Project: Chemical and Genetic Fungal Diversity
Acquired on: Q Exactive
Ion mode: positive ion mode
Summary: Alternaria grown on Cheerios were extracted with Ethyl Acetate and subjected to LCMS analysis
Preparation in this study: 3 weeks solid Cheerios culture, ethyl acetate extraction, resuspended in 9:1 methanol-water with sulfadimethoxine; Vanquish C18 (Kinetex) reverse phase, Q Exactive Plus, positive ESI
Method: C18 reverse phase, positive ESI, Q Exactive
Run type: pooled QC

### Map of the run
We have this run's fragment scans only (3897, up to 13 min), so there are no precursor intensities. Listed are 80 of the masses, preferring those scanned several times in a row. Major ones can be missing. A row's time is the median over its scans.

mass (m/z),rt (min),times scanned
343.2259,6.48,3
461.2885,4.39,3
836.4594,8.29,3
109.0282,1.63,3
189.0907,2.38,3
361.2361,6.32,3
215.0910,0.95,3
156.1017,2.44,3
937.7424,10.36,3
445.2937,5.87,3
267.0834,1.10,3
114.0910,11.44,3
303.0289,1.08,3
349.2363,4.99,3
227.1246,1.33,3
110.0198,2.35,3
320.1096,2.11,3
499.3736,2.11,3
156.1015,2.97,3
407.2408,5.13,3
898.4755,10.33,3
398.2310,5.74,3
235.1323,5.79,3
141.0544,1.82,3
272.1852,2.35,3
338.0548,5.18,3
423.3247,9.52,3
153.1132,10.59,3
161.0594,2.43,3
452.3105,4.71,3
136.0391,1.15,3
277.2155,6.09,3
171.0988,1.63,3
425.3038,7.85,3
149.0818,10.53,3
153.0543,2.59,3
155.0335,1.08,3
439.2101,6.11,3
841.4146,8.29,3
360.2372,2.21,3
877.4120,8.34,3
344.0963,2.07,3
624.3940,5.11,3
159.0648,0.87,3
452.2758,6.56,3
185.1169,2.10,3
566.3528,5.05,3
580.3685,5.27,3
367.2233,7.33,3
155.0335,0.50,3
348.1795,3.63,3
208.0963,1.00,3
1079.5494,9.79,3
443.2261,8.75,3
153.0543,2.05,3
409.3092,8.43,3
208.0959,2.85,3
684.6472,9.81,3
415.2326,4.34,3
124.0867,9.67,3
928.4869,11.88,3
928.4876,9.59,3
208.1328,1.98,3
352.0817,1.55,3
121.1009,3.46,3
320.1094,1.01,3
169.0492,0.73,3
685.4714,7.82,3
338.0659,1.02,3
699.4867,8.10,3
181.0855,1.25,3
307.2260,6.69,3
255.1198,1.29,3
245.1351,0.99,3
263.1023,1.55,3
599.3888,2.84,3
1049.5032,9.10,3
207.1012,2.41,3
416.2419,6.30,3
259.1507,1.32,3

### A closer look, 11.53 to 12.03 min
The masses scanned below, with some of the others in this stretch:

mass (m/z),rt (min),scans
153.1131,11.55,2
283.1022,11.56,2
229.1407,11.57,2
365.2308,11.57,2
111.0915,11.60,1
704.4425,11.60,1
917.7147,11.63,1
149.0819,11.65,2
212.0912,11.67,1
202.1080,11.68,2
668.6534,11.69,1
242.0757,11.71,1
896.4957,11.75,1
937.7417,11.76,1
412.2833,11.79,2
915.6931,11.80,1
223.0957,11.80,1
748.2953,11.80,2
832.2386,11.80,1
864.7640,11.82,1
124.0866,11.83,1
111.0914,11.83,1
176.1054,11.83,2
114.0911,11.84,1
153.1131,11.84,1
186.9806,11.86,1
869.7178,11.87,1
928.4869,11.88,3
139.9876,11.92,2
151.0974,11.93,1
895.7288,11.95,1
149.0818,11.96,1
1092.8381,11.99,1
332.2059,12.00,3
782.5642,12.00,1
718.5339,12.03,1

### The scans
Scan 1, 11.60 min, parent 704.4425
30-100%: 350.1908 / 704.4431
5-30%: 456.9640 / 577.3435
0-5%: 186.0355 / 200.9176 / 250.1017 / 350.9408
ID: Tentatively Enniatin A2, CCC(C)C1C(=O)OC(C(C)C)C(=O)N(C)C(C(C)CC)C(=O)OC(C(C)C)C(=O)N(C)C(CC(C)C)C(=O)OC(C(C)C)C(=O)N1C or a related isomer (C36H63N3O9, [M+Na]+). Likely class: Peptidomimetics.
Fragment ions:
  250.1017 C8H16N3O6+
  577.3435 C29H50N2NaO8+
  704.4431 C36H63N3NaO9+ (precursor)

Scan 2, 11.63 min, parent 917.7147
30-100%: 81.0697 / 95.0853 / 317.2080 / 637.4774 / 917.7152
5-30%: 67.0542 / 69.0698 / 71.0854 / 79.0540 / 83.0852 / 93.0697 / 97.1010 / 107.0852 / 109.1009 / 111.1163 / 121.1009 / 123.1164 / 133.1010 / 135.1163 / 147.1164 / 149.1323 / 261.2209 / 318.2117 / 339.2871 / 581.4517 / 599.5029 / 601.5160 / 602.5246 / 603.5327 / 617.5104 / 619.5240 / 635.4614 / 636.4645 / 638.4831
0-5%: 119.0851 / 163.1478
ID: Ion formula probably C57H98NaO7+.
Fragment ions:
  67.0542 C5H7+
  69.0698 C5H9+
  71.0854 C5H11+
  79.0540 C6H7+
  81.0697 C6H9+
  83.0852 C6H11+
  93.0697 C7H9+
  95.0853 C7H11+
  97.1010 C7H13+
  107.0852 C8H11+
  109.1009 C8H13+
  111.1163 C8H15+
  119.0851 C9H11+
  121.1009 C9H13+
  123.1164 C9H15+
  133.1010 C10H13+
  135.1163 C10H15+
  147.1164 C11H15+
  149.1323 C11H17+
  163.1478 C12H19+
  261.2209 C18H29O+
  317.2080 C18H30NaO3+
  339.2871 C19H40NaO3+
  581.4517 C36H62NaO4+
  599.5029 C39H67O4+
  619.5240 C37H72NaO5+
  635.4614 C39H64NaO5+
  637.4774 C39H66NaO5+
  917.7152 C57H98NaO7+ (precursor)

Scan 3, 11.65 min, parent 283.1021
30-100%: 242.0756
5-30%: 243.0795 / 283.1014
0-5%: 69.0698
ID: Ranked ion formulas (unconfirmed): C14H20ClN2S+ 0.62; C11H15N4O5+ 0.11. Top candidate: [M+H]+ of C14H19ClN2S. If C14H20ClN2S+: peaks explained: 242.0756 C12H17ClNS+, 69.0698 C5H9+.

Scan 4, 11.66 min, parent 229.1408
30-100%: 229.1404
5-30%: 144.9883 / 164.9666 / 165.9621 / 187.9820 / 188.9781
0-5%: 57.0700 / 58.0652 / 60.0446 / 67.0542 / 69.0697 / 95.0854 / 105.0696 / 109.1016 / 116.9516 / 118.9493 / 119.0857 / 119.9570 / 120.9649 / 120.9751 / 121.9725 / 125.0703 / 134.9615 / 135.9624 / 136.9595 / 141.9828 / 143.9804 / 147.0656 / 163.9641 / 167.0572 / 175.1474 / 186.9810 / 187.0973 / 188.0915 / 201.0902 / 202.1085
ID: By mass alone: 58.0652 C3H8N+, 57.0700 C4H9+.

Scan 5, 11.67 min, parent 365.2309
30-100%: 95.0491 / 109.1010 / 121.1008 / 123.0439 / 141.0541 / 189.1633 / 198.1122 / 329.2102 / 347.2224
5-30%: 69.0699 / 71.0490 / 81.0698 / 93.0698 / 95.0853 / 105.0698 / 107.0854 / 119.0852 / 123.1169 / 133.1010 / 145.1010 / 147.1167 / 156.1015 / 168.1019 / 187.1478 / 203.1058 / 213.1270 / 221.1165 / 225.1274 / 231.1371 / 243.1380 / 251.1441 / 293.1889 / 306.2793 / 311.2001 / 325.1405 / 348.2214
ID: Ion C21H33O5+, likely [M+H]+ of C21H32O5; structure open.
Fragment ions:
  69.0699 C5H9+
  71.0490 C4H7O+
  81.0698 C6H9+
  93.0698 C7H9+
  95.0491 C6H7O+
  95.0853 C7H11+
  105.0698 C8H9+
  107.0854 C8H11+
  109.1010 C8H13+
  119.0852 C9H11+
  121.1008 C9H13+
  123.0439 C7H7O2+
  123.1169 C9H15+
  133.1010 C10H13+
  141.0541 C7H9O3+
  145.1010 C11H13+
  147.1167 C11H15+
  187.1478 C14H19+
  189.1633 C14H21+
  203.1058 C13H15O2+
  221.1165 C13H17O3+
  231.1371 C15H19O2+
  293.1889 C21H25O+
  311.2001 C21H27O2+
  329.2102 C21H29O3+

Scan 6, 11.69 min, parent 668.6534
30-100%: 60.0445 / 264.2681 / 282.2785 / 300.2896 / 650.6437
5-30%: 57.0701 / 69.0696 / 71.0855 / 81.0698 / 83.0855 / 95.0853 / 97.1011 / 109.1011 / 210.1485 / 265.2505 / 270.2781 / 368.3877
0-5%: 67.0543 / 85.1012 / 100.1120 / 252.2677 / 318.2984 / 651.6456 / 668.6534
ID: Probably Cer 42:0;O3, C42H85NO4, as [M+H]+.
Fragment ions:
  57.0701 C4H9+
  60.0445 C2H6NO+
  67.0543 C5H7+
  69.0696 C5H9+
  71.0855 C5H11+
  81.0698 C6H9+
  83.0855 C6H11+
  85.1012 C6H13+
  95.0853 C7H11+
  97.1011 C7H13+
  100.1120 C6H14N+
  109.1011 C8H13+
  210.1485 C12H20NO2+
  252.2677 C17H34N+
  264.2681 C18H34N+
  270.2781 C17H36NO+
  282.2785 C18H36NO+
  300.2896 C18H38NO2+
  318.2984 C18H40NO3+
  368.3877 C24H50NO+
  650.6437 C42H84NO3+
  668.6534 C42H86NO4+ (precursor)

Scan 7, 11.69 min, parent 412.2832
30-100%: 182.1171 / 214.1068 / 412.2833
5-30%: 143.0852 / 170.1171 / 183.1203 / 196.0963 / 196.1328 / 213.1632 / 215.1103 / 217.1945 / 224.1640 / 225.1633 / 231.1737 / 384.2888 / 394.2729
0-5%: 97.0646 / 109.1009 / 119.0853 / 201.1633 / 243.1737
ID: Ion formula C26H38NO3+; adduct and structure open. Likely class: Prenol lipids.
Fragment ions:
  97.0646 C6H9O+
  109.1009 C8H13+
  119.0853 C9H11+
  143.0852 C11H11+
  170.1171 C9H16NO2+
  182.1171 C10H16NO2+
  196.0963 C10H14NO3+
  196.1328 C11H18NO2+
  201.1633 C15H21+
  213.1632 C16H21+
  217.1945 C16H25+
  224.1640 C13H22NO2+
  225.1633 C17H21+
  231.1737 C16H23O+
  243.1737 C17H23O+
  384.2888 C25H38NO2+
  394.2729 C26H36NO2+
  412.2833 C26H38NO3+ (precursor)

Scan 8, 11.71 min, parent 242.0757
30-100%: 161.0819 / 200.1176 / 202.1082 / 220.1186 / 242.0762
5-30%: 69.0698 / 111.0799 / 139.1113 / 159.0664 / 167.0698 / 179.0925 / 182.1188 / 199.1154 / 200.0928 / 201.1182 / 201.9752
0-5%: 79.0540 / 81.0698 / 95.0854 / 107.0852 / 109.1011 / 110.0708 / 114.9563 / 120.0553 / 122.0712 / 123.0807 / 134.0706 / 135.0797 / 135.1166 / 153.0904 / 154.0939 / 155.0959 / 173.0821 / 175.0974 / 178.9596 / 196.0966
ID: By mass alone: 134.0706 C7H8N3+, 110.0708 C5H8N3+.

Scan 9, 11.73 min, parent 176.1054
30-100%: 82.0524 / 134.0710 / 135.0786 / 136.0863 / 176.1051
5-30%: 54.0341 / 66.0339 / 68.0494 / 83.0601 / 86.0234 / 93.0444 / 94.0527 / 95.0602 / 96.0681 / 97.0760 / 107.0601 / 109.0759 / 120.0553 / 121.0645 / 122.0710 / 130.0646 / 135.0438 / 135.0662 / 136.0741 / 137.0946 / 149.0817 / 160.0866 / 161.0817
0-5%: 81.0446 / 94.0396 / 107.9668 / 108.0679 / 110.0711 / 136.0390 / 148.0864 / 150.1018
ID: Losses from the precursor: C2H6O to 130.0646. By mass alone: 161.0817 C8H9N4+, 160.0866 C9H10N3+, 149.0817 C7H9N4+, 136.0863 C7H10N3+, 135.0662 C6H7N4+, 134.0710 C7H8N3+, 130.0646 C9H8N+, 122.0710 C6H8N3+, 121.0645 C8H9O+, 120.0553 C6H6N3+, 109.0759 C6H9N2+, 107.0601 C6H7N2+, 68.0494 C4H6N+, 66.0339 C4H4N+, 54.0341 C3H4N+.

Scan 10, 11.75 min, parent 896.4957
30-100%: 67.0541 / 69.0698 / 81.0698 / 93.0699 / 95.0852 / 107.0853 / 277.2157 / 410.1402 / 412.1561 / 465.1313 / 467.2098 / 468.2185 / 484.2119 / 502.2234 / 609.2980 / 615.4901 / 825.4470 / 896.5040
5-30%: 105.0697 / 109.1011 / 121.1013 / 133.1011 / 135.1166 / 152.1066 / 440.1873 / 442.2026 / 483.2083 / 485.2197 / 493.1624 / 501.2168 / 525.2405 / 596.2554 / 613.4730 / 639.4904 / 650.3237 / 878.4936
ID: By mass alone: 152.1066 C9H14NO+, 135.1166 C10H15+, 133.1011 C10H13+, 121.1013 C9H13+, 109.1011 C8H13+, 107.0853 C8H11+, 105.0697 C8H9+, 95.0852 C7H11+, 93.0699 C7H9+, 81.0698 C6H9+, 69.0698 C5H9+, 67.0541 C5H7+.

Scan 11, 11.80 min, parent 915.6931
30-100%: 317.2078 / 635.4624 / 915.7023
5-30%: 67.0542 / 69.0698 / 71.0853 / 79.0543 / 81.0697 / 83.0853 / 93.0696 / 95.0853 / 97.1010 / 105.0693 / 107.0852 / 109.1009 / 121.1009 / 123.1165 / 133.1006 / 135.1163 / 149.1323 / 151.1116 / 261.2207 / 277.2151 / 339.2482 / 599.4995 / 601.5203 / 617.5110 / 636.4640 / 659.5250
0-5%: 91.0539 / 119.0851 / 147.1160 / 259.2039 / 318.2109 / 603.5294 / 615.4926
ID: By mass alone: 151.1116 C10H15O+, 149.1323 C11H17+, 147.1160 C11H15+, 135.1163 C10H15+, 133.1006 C10H13+, 123.1165 C9H15+, 121.1009 C9H13+, 119.0851 C9H11+, 109.1009 C8H13+, 107.0852 C8H11+, 105.0693 C8H9+, 97.1010 C7H13+, 95.0853 C7H11+, 93.0696 C7H9+, 91.0539 C7H7+, 83.0853 C6H11+, 81.0697 C6H9+, 79.0543 C6H7+, 71.0853 C5H11+, 69.0698 C5H9+, 67.0542 C5H7+.

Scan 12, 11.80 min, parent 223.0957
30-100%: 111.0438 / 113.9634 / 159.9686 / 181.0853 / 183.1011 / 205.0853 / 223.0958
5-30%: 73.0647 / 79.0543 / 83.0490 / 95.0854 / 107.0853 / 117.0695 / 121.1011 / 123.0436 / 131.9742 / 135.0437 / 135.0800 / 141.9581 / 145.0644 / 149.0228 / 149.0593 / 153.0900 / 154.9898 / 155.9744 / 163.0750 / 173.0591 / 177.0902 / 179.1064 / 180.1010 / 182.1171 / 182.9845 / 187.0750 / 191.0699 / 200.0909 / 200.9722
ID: Ion C12H15O4+, likely [M+H]+ of C12H14O4; structure open.
Fragment ions:
  73.0647 C4H9O+
  79.0543 C6H7+
  83.0490 C5H7O+
  95.0854 C7H11+
  107.0853 C8H11+
  111.0438 C6H7O2+
  117.0695 C9H9+
  121.1011 C9H13+
  123.0436 C7H7O2+
  135.0437 C8H7O2+
  135.0800 C9H11O+
  145.0644 C10H9O+
  149.0228 C8H5O3+
  149.0593 C9H9O2+
  153.0900 C9H13O2+
  163.0750 C10H11O2+
  173.0591 C11H9O2+
  177.0902 C11H13O2+
  179.1064 C11H15O2+
  181.0853 C10H13O3+
  187.0750 C12H11O2+
  191.0699 C11H11O3+
  205.0853 C12H13O3+
  223.0958 C12H15O4+ (precursor)

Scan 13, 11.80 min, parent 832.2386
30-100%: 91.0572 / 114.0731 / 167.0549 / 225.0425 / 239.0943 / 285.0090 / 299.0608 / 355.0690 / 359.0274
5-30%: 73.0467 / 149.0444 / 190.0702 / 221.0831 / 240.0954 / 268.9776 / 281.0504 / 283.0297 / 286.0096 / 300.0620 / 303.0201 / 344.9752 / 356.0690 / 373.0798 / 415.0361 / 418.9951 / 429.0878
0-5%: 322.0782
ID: Reads as siloxane background ion.

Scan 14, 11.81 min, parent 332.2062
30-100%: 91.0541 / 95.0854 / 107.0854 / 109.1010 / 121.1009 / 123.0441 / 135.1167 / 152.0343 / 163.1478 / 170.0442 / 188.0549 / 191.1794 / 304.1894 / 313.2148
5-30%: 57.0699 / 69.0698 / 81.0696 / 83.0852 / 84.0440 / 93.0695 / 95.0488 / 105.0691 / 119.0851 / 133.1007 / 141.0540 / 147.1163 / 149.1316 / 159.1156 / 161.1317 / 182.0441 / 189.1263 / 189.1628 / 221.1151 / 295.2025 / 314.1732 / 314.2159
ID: Ion formula probably C16H30NO6+. This scan alone may not settle the call.
Fragment ions:
  57.0699 C4H9+
  69.0698 C5H9+
  81.0696 C6H9+
  83.0852 C6H11+
  84.0440 C4H6NO+
  91.0541 C7H7+
  93.0695 C7H9+
  95.0488 C6H7O+
  95.0854 C7H11+
  105.0691 C8H9+
  107.0854 C8H11+
  109.1010 C8H13+
  119.0851 C9H11+
  121.1009 C9H13+
  123.0441 C7H7O2+
  133.1007 C10H13+
  135.1167 C10H15+
  141.0540 C7H9O3+
  147.1163 C11H15+
  149.1316 C11H17+
  152.0343 C7H6NO3+
  159.1156 C12H15+
  161.1317 C12H17+
  163.1478 C12H19+
  170.0442 C7H8NO4+
  182.0441 C8H8NO4+
  188.0549 C7H10NO5+
  189.1263 C13H17O+
  189.1628 C14H21+
  191.1794 C14H23+

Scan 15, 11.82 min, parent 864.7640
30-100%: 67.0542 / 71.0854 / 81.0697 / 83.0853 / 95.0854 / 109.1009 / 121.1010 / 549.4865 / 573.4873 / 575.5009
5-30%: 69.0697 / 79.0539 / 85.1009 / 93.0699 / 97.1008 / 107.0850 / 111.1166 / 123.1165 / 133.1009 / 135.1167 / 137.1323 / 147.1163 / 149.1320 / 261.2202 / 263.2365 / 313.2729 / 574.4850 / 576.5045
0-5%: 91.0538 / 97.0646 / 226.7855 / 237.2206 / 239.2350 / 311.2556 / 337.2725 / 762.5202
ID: Ion formula probably C53H102NO7+.
Fragment ions:
  67.0542 C5H7+
  69.0697 C5H9+
  71.0854 C5H11+
  79.0539 C6H7+
  81.0697 C6H9+
  83.0853 C6H11+
  85.1009 C6H13+
  91.0538 C7H7+
  93.0699 C7H9+
  95.0854 C7H11+
  97.0646 C6H9O+
  97.1008 C7H13+
  107.0850 C8H11+
  109.1009 C8H13+
  111.1166 C8H15+
  121.1010 C9H13+
  123.1165 C9H15+
  133.1009 C10H13+
  135.1167 C10H15+
  137.1323 C10H17+
  147.1163 C11H15+
  149.1320 C11H17+
  237.2206 C16H29O+
  261.2202 C18H29O+
  263.2365 C18H31O+
  313.2729 C19H37O3+
  337.2725 C21H37O3+
  549.4865 C35H65O4+
  575.5009 C37H67O4+

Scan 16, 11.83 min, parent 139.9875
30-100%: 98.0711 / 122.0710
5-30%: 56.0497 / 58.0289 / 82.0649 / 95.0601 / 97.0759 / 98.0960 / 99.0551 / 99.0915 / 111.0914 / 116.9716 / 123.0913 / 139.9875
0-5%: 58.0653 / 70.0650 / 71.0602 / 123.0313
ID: No annotation.

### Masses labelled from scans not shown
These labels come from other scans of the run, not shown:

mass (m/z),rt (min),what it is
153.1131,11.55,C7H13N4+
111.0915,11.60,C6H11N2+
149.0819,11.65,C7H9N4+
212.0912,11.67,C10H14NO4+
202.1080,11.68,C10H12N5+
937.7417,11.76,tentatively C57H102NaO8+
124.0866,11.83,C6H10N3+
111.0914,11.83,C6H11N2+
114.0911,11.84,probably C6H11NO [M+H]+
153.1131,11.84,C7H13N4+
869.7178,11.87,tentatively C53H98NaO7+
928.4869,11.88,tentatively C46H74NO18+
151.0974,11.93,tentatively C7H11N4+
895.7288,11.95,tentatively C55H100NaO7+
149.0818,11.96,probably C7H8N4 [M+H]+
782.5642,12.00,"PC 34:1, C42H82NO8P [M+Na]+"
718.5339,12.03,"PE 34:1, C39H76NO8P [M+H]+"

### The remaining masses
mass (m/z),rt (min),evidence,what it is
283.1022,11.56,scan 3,unknown
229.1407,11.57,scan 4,unknown
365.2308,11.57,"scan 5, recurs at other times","probably C21H32O5 [M+H]+ (perhaps background, or a peak's tail)"
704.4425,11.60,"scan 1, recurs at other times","tentatively Enniatin A2 or an isomer, C36H63N3O9 [M+Na]+ (perhaps background, or a peak's tail)"
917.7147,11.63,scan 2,tentatively C57H98NaO7+
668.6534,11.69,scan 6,"likely Cer 42:0;O3, C42H85NO4 [M+H]+"
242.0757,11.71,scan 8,unknown
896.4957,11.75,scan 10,unknown
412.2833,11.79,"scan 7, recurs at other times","C26H38NO3+ (perhaps background, or a peak's tail)"
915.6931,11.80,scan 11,unknown
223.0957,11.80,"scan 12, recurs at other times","probably C12H14O4 [M+H]+ (perhaps background, or a peak's tail)"
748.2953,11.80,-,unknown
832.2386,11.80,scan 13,probably a siloxane background ion
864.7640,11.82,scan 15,tentatively C53H102NO7+
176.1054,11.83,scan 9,unknown
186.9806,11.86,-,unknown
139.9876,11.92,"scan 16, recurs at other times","unknown (perhaps background, or a peak's tail)"
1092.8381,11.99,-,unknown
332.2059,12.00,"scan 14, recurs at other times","tentatively C16H30NO6+ (perhaps background, or a peak's tail)"